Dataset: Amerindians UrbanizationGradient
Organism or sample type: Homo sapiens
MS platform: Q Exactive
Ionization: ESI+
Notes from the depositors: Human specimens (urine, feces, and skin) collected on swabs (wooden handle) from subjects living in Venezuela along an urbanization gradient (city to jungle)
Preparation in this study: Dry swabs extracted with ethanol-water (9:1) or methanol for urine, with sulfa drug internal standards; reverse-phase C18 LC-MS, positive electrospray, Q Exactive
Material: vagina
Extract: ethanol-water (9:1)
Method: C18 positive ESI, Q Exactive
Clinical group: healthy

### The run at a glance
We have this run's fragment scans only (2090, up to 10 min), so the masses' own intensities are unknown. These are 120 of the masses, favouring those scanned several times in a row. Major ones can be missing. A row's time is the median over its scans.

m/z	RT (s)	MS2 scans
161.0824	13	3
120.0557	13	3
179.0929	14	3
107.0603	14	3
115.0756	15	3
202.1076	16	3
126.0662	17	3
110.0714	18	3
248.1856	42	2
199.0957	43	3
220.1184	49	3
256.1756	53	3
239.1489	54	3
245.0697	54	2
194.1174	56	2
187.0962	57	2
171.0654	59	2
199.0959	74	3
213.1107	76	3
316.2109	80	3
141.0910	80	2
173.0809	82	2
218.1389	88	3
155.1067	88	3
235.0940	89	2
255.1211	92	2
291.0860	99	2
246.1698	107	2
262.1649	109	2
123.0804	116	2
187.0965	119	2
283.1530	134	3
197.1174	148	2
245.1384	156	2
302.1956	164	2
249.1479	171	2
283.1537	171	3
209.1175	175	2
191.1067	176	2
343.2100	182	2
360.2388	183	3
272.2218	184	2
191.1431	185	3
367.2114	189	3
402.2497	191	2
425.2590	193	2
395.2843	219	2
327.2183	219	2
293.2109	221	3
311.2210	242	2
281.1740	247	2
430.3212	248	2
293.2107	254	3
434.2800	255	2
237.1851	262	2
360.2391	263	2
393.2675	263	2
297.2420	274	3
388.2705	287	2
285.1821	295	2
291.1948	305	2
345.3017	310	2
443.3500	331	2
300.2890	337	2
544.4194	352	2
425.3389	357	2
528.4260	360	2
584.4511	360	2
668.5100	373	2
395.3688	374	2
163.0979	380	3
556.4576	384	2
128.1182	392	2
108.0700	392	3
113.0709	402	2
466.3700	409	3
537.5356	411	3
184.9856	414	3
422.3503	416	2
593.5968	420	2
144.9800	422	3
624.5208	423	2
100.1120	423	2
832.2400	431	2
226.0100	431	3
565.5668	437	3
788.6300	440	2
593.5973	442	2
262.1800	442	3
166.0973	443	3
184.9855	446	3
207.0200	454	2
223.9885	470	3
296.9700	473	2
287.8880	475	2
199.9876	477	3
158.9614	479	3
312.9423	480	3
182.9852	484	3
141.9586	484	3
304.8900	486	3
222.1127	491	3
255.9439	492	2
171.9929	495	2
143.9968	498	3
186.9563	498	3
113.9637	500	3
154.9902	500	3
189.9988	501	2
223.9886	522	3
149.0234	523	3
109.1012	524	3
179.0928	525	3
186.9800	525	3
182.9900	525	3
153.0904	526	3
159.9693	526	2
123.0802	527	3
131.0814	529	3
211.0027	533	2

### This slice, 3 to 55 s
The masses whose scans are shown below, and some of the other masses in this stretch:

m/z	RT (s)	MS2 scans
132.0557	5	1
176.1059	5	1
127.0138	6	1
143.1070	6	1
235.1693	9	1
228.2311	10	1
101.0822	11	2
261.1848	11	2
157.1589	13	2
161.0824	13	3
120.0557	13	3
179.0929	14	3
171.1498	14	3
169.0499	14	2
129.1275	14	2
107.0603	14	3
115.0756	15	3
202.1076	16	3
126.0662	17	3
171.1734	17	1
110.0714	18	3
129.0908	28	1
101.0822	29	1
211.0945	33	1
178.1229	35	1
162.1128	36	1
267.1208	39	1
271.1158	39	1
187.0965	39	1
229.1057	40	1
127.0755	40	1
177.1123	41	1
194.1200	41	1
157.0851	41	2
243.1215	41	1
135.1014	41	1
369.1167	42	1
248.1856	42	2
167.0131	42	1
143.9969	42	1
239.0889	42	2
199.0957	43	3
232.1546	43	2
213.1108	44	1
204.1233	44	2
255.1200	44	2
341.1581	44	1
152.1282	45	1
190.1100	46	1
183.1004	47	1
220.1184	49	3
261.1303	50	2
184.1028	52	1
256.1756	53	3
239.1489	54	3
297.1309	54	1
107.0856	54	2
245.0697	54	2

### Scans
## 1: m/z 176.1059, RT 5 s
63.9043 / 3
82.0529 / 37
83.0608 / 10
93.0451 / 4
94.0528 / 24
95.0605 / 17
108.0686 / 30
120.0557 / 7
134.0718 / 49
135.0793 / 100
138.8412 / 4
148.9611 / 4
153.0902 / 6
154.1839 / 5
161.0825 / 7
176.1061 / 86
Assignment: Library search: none. Formula: undetermined. Low-mass fragments fit 120.0557 C6H6N3+.

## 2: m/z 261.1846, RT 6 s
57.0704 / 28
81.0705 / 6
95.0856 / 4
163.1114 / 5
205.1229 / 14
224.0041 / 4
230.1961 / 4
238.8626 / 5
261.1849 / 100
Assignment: The ion is C17H25O2+. Confidence 0.99.
Assigned peaks:
- 261.1849: C17H25O2+ precursor
- 205.1229: C13H17O2+
- 163.1114: C11H15O+
- 95.0856: C7H11+
- 81.0705: C6H9+
- 57.0704: C4H9+

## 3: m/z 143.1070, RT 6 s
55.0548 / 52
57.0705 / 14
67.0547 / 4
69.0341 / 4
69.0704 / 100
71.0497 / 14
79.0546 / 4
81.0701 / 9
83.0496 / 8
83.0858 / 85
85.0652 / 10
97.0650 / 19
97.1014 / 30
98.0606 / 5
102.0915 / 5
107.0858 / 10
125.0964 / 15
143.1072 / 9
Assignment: Ion C8H15O2+, likely [M+H]+ of C8H14O2; structure open. Confidence 0.81.
Assigned peaks:
- 143.1072: C8H15O2+ precursor
- 107.0858: C8H11+
- 97.1014: C7H13+
- 97.0650: C6H9O+
- 85.0652: C5H9O+
- 83.0858: C6H11+
- 83.0496: C5H7O+
- 81.0701: C6H9+
- 71.0497: C4H7O+
- 69.0704: C5H9+
- 69.0341: C4H5O+
- 67.0547: C5H7+
- 57.0705: C4H9+
- 55.0548: C4H7+
Possible structures for C8H14O2 [M+H]+ (probability):
- 0.10 CCCC1CCCC(=O)O1
- 0.90 other

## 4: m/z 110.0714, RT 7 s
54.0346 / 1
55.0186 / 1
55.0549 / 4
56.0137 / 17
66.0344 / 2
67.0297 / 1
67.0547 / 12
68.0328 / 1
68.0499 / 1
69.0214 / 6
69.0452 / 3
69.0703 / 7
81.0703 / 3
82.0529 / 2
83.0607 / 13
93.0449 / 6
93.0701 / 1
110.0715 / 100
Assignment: Ion C5H8N3+, likely [M+H]+ of C5H7N3; structure open.

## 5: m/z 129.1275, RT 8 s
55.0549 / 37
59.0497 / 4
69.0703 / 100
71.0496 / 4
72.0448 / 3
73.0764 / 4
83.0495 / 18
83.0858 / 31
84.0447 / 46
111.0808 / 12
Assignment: Ion C8H17O+, likely [M+H]+ of C8H16O; structure open. Confidence 0.93.
Assigned peaks:
- 83.0858: C6H11+
- 69.0703: C5H9+
- 55.0549: C4H7+
Possible structures for C8H16O [M+H]+ (probability):
- 0.10 1-Octen-3-ol, C=CC(O)CCCCC
- 0.03 3,4-dimethylhexanal, CCC(C)C(C)CC=O
- 0.87 other

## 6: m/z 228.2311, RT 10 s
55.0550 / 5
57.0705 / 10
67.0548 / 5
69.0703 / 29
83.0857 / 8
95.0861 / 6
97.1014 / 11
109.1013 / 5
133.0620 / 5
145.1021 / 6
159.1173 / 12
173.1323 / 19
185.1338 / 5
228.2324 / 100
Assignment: The ion is C14H30NO+. Confidence 0.95.
Assigned peaks:
- 228.2324: C14H30NO+ precursor
- 109.1013: C8H13+
- 97.1014: C7H13+
- 95.0861: C7H11+
- 83.0857: C6H11+
- 69.0703: C5H9+
- 67.0548: C5H7+
- 57.0705: C4H9+
- 55.0550: C4H7+

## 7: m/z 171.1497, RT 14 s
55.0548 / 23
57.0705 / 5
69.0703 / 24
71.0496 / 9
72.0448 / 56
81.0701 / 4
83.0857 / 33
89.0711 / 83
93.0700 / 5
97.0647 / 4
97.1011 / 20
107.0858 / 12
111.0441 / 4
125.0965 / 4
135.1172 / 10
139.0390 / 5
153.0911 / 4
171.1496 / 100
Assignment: Tentatively 3-Cyclohexyl-1,1-dimethylurea, CN(C)C(=O)NC1CCCCC1 (C9H18N2O, [M+H]+). Confidence 0.60.
Assigned peaks:
- 171.1496: C9H19N2O+ precursor
- 107.0858: C8H11+
- 97.1011: C7H13+
- 97.0647: C6H9O+
- 93.0700: C7H9+
- 89.0711: C3H9N2O+
- 83.0857: C6H11+
- 81.0701: C6H9+
- 72.0448: C3H6NO+
- 71.0496: C4H7O+
- 69.0703: C5H9+
- 57.0705: C4H9+
- 55.0548: C4H7+
Possible structures for C9H18N2O [M+H]+ (probability):
- 0.60 3-Cyclohexyl-1,1-dimethylurea, CN(C)C(=O)NC1CCCCC1
- 0.40 other

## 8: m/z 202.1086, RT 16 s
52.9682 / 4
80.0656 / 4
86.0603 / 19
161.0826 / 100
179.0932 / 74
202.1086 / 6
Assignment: Ion formula probably C10H12N5+. Confidence 0.59.
Assigned peaks:
- 202.1086: C10H12N5+ precursor
- 161.0826: C8H9N4+

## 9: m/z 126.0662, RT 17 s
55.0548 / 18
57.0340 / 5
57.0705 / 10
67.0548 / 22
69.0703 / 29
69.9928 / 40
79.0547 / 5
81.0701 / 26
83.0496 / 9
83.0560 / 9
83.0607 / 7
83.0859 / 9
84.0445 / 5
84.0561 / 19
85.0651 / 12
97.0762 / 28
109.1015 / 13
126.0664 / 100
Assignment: The ion is C5H8N3O+. A better scan would help confirm this.

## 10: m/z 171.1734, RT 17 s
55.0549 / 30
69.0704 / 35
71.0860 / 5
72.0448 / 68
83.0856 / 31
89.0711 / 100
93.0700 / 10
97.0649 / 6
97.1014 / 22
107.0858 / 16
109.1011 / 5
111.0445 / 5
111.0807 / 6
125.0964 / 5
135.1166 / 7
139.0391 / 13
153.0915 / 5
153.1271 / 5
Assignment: Ion C11H23O+, likely [M+H]+ of C11H22O; structure open.

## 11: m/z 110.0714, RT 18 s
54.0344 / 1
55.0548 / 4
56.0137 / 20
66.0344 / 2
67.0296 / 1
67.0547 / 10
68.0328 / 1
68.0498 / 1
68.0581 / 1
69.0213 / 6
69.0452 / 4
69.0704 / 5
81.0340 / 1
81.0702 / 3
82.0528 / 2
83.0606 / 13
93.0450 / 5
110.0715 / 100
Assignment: Ion C5H8N3+, likely [M+H]+ of C5H7N3; structure open.

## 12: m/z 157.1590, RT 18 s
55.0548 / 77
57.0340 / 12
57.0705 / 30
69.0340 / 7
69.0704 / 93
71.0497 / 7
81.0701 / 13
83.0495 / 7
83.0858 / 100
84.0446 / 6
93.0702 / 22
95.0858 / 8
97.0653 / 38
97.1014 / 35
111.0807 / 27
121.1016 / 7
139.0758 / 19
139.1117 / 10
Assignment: Ion C10H21O+, likely [M+H]+ of C10H20O; structure open. Confidence 1.00.
Assigned peaks:
- 97.1014: C7H13+
- 95.0858: C7H11+
- 83.0858: C6H11+
- 81.0701: C6H9+
- 71.0497: C4H7O+
- 69.0704: C5H9+
- 57.0705: C4H9+
- 57.0340: C3H5O+
- 55.0548: C4H7+

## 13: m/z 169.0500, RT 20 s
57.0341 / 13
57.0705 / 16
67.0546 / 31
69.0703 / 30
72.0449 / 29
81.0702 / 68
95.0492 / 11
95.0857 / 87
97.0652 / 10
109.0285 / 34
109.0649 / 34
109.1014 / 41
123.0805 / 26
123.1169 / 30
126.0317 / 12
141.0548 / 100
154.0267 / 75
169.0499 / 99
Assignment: Ion C8H9O4+, likely [M+H]+ of C8H8O4; structure open. Confidence 0.79.
Assigned peaks:
- 169.0499: C8H9O4+ precursor
- 154.0267: C7H6O4+•
- 141.0548: C7H9O3+
- 126.0317: C6H6O3+•
- 109.0285: C6H5O2+
- 97.0652: C6H9O+
- 95.0492: C6H7O+
- 81.0702: C6H9+
- 69.0703: C5H9+
- 67.0546: C5H7+
- 57.0341: C3H5O+
Possible structures for C8H8O4 [M+H]+ (probability):
- 0.22 2,6-Dimethoxyquinone, COC1=CC(=O)C=C(OC)C1=O
- 0.20 4,5-dimethoxycyclohexa-3,5-diene-1,2-dione, COC1=CC(=O)C(=O)C=C1OC
- 0.11 2,5-Dimethoxy-1,4-benzoquinone, COC1=CC(=O)C(OC)=CC1=O
- 0.06 2,3-Dimethoxy-1,4-benzoquinone, COC1=C(OC)C(=O)C=CC1=O
- 0.04 3,5-dimethoxycyclohexa-3,5-diene-1,2-dione, COC1=CC(=O)C(=O)C(OC)=C1
- 0.37 other

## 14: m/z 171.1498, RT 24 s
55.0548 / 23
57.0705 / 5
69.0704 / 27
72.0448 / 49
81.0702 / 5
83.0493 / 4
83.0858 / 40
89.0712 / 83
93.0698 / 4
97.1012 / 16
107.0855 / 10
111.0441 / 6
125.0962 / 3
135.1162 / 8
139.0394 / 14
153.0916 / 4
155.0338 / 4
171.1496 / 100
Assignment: Tentatively 3-Cyclohexyl-1,1-dimethylurea, CN(C)C(=O)NC1CCCCC1 (C9H18N2O, [M+H]+). Confidence 0.59.
Assigned peaks:
- 171.1496: C9H19N2O+ precursor
- 107.0855: C8H11+
- 97.1012: C7H13+
- 93.0698: C7H9+
- 89.0712: C3H9N2O+
- 83.0858: C6H11+
- 83.0493: C5H7O+
- 81.0702: C6H9+
- 72.0448: C3H6NO+
- 69.0704: C5H9+
- 57.0705: C4H9+
- 55.0548: C4H7+
Possible structures for C9H18N2O [M+H]+ (probability):
- 0.59 3-Cyclohexyl-1,1-dimethylurea, CN(C)C(=O)NC1CCCCC1
- 0.41 other

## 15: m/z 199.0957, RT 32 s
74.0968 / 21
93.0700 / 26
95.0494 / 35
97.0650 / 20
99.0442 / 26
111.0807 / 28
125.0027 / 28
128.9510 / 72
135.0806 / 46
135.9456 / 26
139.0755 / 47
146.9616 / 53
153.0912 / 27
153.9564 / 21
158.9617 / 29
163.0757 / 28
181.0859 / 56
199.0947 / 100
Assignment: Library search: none. Formula: undetermined. Losses from the precursor: H2O to 181.0859, 2 H2O to 163.0757, CH2O2 to 153.0912, C2H4O2 to 139.0755. Low-mass fragments fit 111.0807 C7H11O+, 97.0650 C6H9O+, 95.0494 C6H7O+, 93.0700 C7H9+.

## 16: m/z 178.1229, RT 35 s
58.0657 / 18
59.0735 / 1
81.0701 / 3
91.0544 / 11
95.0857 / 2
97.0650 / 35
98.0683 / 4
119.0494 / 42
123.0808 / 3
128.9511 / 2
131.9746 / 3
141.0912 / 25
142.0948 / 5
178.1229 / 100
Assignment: Tentatively trimethyl(phenacyl)azanium, C[N+](C)(C)CC(=O)c1ccccc1 (C11H16NO, [M]+). Confidence 0.69.
Assigned peaks:
- 178.1229: C11H16NO+ precursor
- 119.0494: C8H7O+
- 97.0650: C6H9O+
- 95.0857: C7H11+
- 91.0544: C7H7+
- 81.0701: C6H9+
- 58.0657: C3H8N+
Possible structures for C11H16NO [M]+ (probability):
- 0.69 trimethyl(phenacyl)azanium, C[N+](C)(C)CC(=O)c1ccccc1
- 0.31 other

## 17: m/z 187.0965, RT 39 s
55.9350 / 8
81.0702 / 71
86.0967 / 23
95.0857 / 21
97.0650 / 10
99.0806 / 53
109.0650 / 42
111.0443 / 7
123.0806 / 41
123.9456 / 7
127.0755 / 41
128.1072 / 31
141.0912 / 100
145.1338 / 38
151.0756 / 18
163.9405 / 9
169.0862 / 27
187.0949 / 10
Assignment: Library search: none. Formula: undetermined. Losses from the precursor: H2O to 169.0862, 2 H2O to 151.0756, CH2O2 to 141.0912, C2H4O2 to 127.0755. Low-mass fragments fit 111.0443 C6H7O2+, 95.0857 C7H11+, 81.0702 C6H9+.

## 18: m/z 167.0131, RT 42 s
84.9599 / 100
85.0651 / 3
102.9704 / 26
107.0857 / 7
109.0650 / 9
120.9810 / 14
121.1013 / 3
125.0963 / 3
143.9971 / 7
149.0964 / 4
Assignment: Reads as inorganic or metal-containing ion. Confidence 0.80.

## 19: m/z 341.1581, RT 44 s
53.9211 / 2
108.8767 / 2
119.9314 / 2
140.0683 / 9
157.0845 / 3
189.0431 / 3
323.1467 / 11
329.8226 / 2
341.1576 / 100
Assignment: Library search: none. Formula candidates: C16H22N4NaO3+, score 0.12. Losses from the precursor: H2O to 323.1467.

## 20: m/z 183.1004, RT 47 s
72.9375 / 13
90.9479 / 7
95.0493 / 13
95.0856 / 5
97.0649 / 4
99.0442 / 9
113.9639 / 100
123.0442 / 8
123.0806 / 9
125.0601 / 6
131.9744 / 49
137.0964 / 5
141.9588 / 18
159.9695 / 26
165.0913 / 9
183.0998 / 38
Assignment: Ion formula probably C10H15O3+. A better scan would help confirm this. Some main peaks are unassigned, so the spectrum may be mixed.

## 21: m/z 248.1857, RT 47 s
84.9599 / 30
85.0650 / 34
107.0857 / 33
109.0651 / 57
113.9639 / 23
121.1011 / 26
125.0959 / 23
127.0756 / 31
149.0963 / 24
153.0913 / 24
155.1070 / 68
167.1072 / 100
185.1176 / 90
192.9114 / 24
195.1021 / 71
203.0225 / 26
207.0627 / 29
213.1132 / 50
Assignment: Ion C12H26NO4+, likely [M+NH4]+ of C12H22O4; structure open. Confidence 0.89.
Assigned peaks:
- 185.1176: C10H17O3+
- 167.1072: C10H15O2+
- 155.1070: C9H15O2+
- 153.0913: C9H13O2+
- 149.0963: C10H13O+
- 127.0756: C7H11O2+
- 109.0651: C7H9O+
- 107.0857: C8H11+
- 85.0650: C5H9O+

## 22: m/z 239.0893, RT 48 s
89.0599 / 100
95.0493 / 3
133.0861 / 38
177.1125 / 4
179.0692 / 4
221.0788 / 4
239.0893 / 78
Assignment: Ion C10H16NaO5+, likely [M+Na]+ of C10H16O5; structure open. A better scan would help confirm this. Confidence 0.87.
Assigned peaks:
- 239.0893: C10H16NaO5+ precursor
- 221.0788: C10H14NaO4+
- 89.0599: C4H9O2+

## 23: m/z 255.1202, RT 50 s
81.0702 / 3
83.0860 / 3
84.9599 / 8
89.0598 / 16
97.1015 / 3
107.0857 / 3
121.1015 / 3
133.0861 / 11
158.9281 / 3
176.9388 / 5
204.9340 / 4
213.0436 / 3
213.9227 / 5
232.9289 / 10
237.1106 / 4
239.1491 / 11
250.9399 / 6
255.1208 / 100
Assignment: Ion C11H20NaO5+, likely [M+Na]+ of C11H20O5; structure open.

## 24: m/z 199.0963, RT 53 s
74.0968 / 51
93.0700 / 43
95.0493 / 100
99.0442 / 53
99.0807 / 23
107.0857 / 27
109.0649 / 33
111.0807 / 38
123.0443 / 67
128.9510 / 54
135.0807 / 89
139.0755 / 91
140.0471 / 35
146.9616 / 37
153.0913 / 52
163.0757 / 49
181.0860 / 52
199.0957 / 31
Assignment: Ion C10H15O4+, likely [M+H]+ of C10H14O4; structure open. Confidence 0.83.
Assigned peaks:
- 199.0957: C10H15O4+ precursor
- 181.0860: C10H13O3+
- 163.0757: C10H11O2+
- 153.0913: C9H13O2+
- 140.0471: C7H8O3+•
- 139.0755: C8H11O2+
- 123.0443: C7H7O2+
- 111.0807: C7H11O+
- 109.0649: C7H9O+
- 107.0857: C8H11+
- 99.0807: C6H11O+
- 99.0442: C5H7O2+
- 95.0493: C6H7O+
- 93.0700: C7H9+

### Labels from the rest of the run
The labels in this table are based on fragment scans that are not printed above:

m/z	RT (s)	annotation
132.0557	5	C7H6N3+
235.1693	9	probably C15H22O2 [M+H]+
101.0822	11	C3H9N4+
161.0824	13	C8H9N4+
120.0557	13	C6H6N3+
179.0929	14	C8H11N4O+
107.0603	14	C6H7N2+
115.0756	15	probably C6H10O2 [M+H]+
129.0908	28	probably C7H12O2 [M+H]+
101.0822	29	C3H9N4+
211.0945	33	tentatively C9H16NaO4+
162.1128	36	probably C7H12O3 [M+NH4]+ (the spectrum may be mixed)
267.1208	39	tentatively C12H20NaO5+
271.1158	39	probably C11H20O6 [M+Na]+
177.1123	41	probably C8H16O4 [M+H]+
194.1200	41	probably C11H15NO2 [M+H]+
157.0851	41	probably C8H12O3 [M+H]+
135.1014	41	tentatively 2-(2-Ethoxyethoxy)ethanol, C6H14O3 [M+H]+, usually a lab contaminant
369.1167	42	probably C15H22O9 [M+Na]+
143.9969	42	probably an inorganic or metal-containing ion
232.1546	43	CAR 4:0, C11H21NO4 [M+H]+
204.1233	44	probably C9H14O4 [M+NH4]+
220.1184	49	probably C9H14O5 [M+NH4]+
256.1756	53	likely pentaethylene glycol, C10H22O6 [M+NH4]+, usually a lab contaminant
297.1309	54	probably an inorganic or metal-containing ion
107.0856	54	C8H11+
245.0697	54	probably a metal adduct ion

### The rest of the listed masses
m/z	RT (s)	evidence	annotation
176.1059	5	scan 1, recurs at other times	not assigned (perhaps background, or a peak's tail)
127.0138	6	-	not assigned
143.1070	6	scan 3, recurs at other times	probably C8H14O2 [M+H]+ (perhaps background, or a peak's tail)
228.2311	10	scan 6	C14H30NO+
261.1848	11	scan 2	C17H25O2+
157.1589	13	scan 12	probably C10H20O [M+H]+
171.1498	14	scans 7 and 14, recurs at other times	tentatively 3-Cyclohexyl-1,1-dimethylurea, C9H18N2O [M+H]+ (perhaps background, or a peak's tail)
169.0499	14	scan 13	probably C8H8O4 [M+H]+
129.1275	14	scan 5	probably C8H16O [M+H]+
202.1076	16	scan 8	tentatively C10H12N5+
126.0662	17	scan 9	probably C5H8N3O+
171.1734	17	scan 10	probably C11H22O [M+H]+
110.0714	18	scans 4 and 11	probably C5H7N3 [M+H]+
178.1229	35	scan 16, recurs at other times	tentatively trimethyl(phenacyl)azanium, C11H16NO [M]+ (perhaps background, or a peak's tail)
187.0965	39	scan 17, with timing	probably [M+H]+ of the molecule that gives 204.1233 (C9H14O4)
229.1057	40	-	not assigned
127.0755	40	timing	probably [M+H-H2O]+ of the molecule that gives 162.1128 (C7H12O3)
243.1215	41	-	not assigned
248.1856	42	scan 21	probably C12H22O4 [M+NH4]+
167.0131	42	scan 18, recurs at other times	probably an inorganic or metal-containing ion (perhaps background, or a peak's tail)
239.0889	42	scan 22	probably C10H16O5 [M+Na]+
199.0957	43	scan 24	probably C10H14O4 [M+H]+
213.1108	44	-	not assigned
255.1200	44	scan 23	probably C11H20O5 [M+Na]+
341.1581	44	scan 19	not assigned
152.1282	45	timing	probably [M+NH4]+ of the molecule that gives 135.1014 (tentatively 2-(2-Ethoxyethoxy)ethanol), usually a lab contaminant
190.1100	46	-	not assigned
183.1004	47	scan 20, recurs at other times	tentatively C10H15O3+ (the spectrum may be mixed) (perhaps background, or a peak's tail)
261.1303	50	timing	probably [M+Na]+ of the molecule that gives 256.1756 (likely pentaethylene glycol), usually a lab contaminant
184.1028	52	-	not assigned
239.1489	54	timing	probably [M+H]+ of the molecule that gives 256.1756 (likely pentaethylene glycol), usually a lab contaminant

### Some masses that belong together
- At 36 s, 2 masses probably come from one molecule, C7H12O3: 162.1128 [M+NH4]+ and 127.0755 [M+H-H2O]+.
- At 41 s, 2 masses probably come from one molecule, tentatively 2-(2-Ethoxyethoxy)ethanol (C6H14O3), usually a lab contaminant: 135.1014 [M+H]+ and 152.1282 [M+NH4]+.
- At 44 s, 2 masses probably come from one molecule, C9H14O4: 204.1233 [M+NH4]+ and 187.0965 [M+H]+.
- At 53 s, 3 masses probably come from one molecule, likely pentaethylene glycol (C10H22O6), usually a lab contaminant: 256.1756 [M+NH4]+, 239.1489 [M+H]+ and 261.1303 [M+Na]+.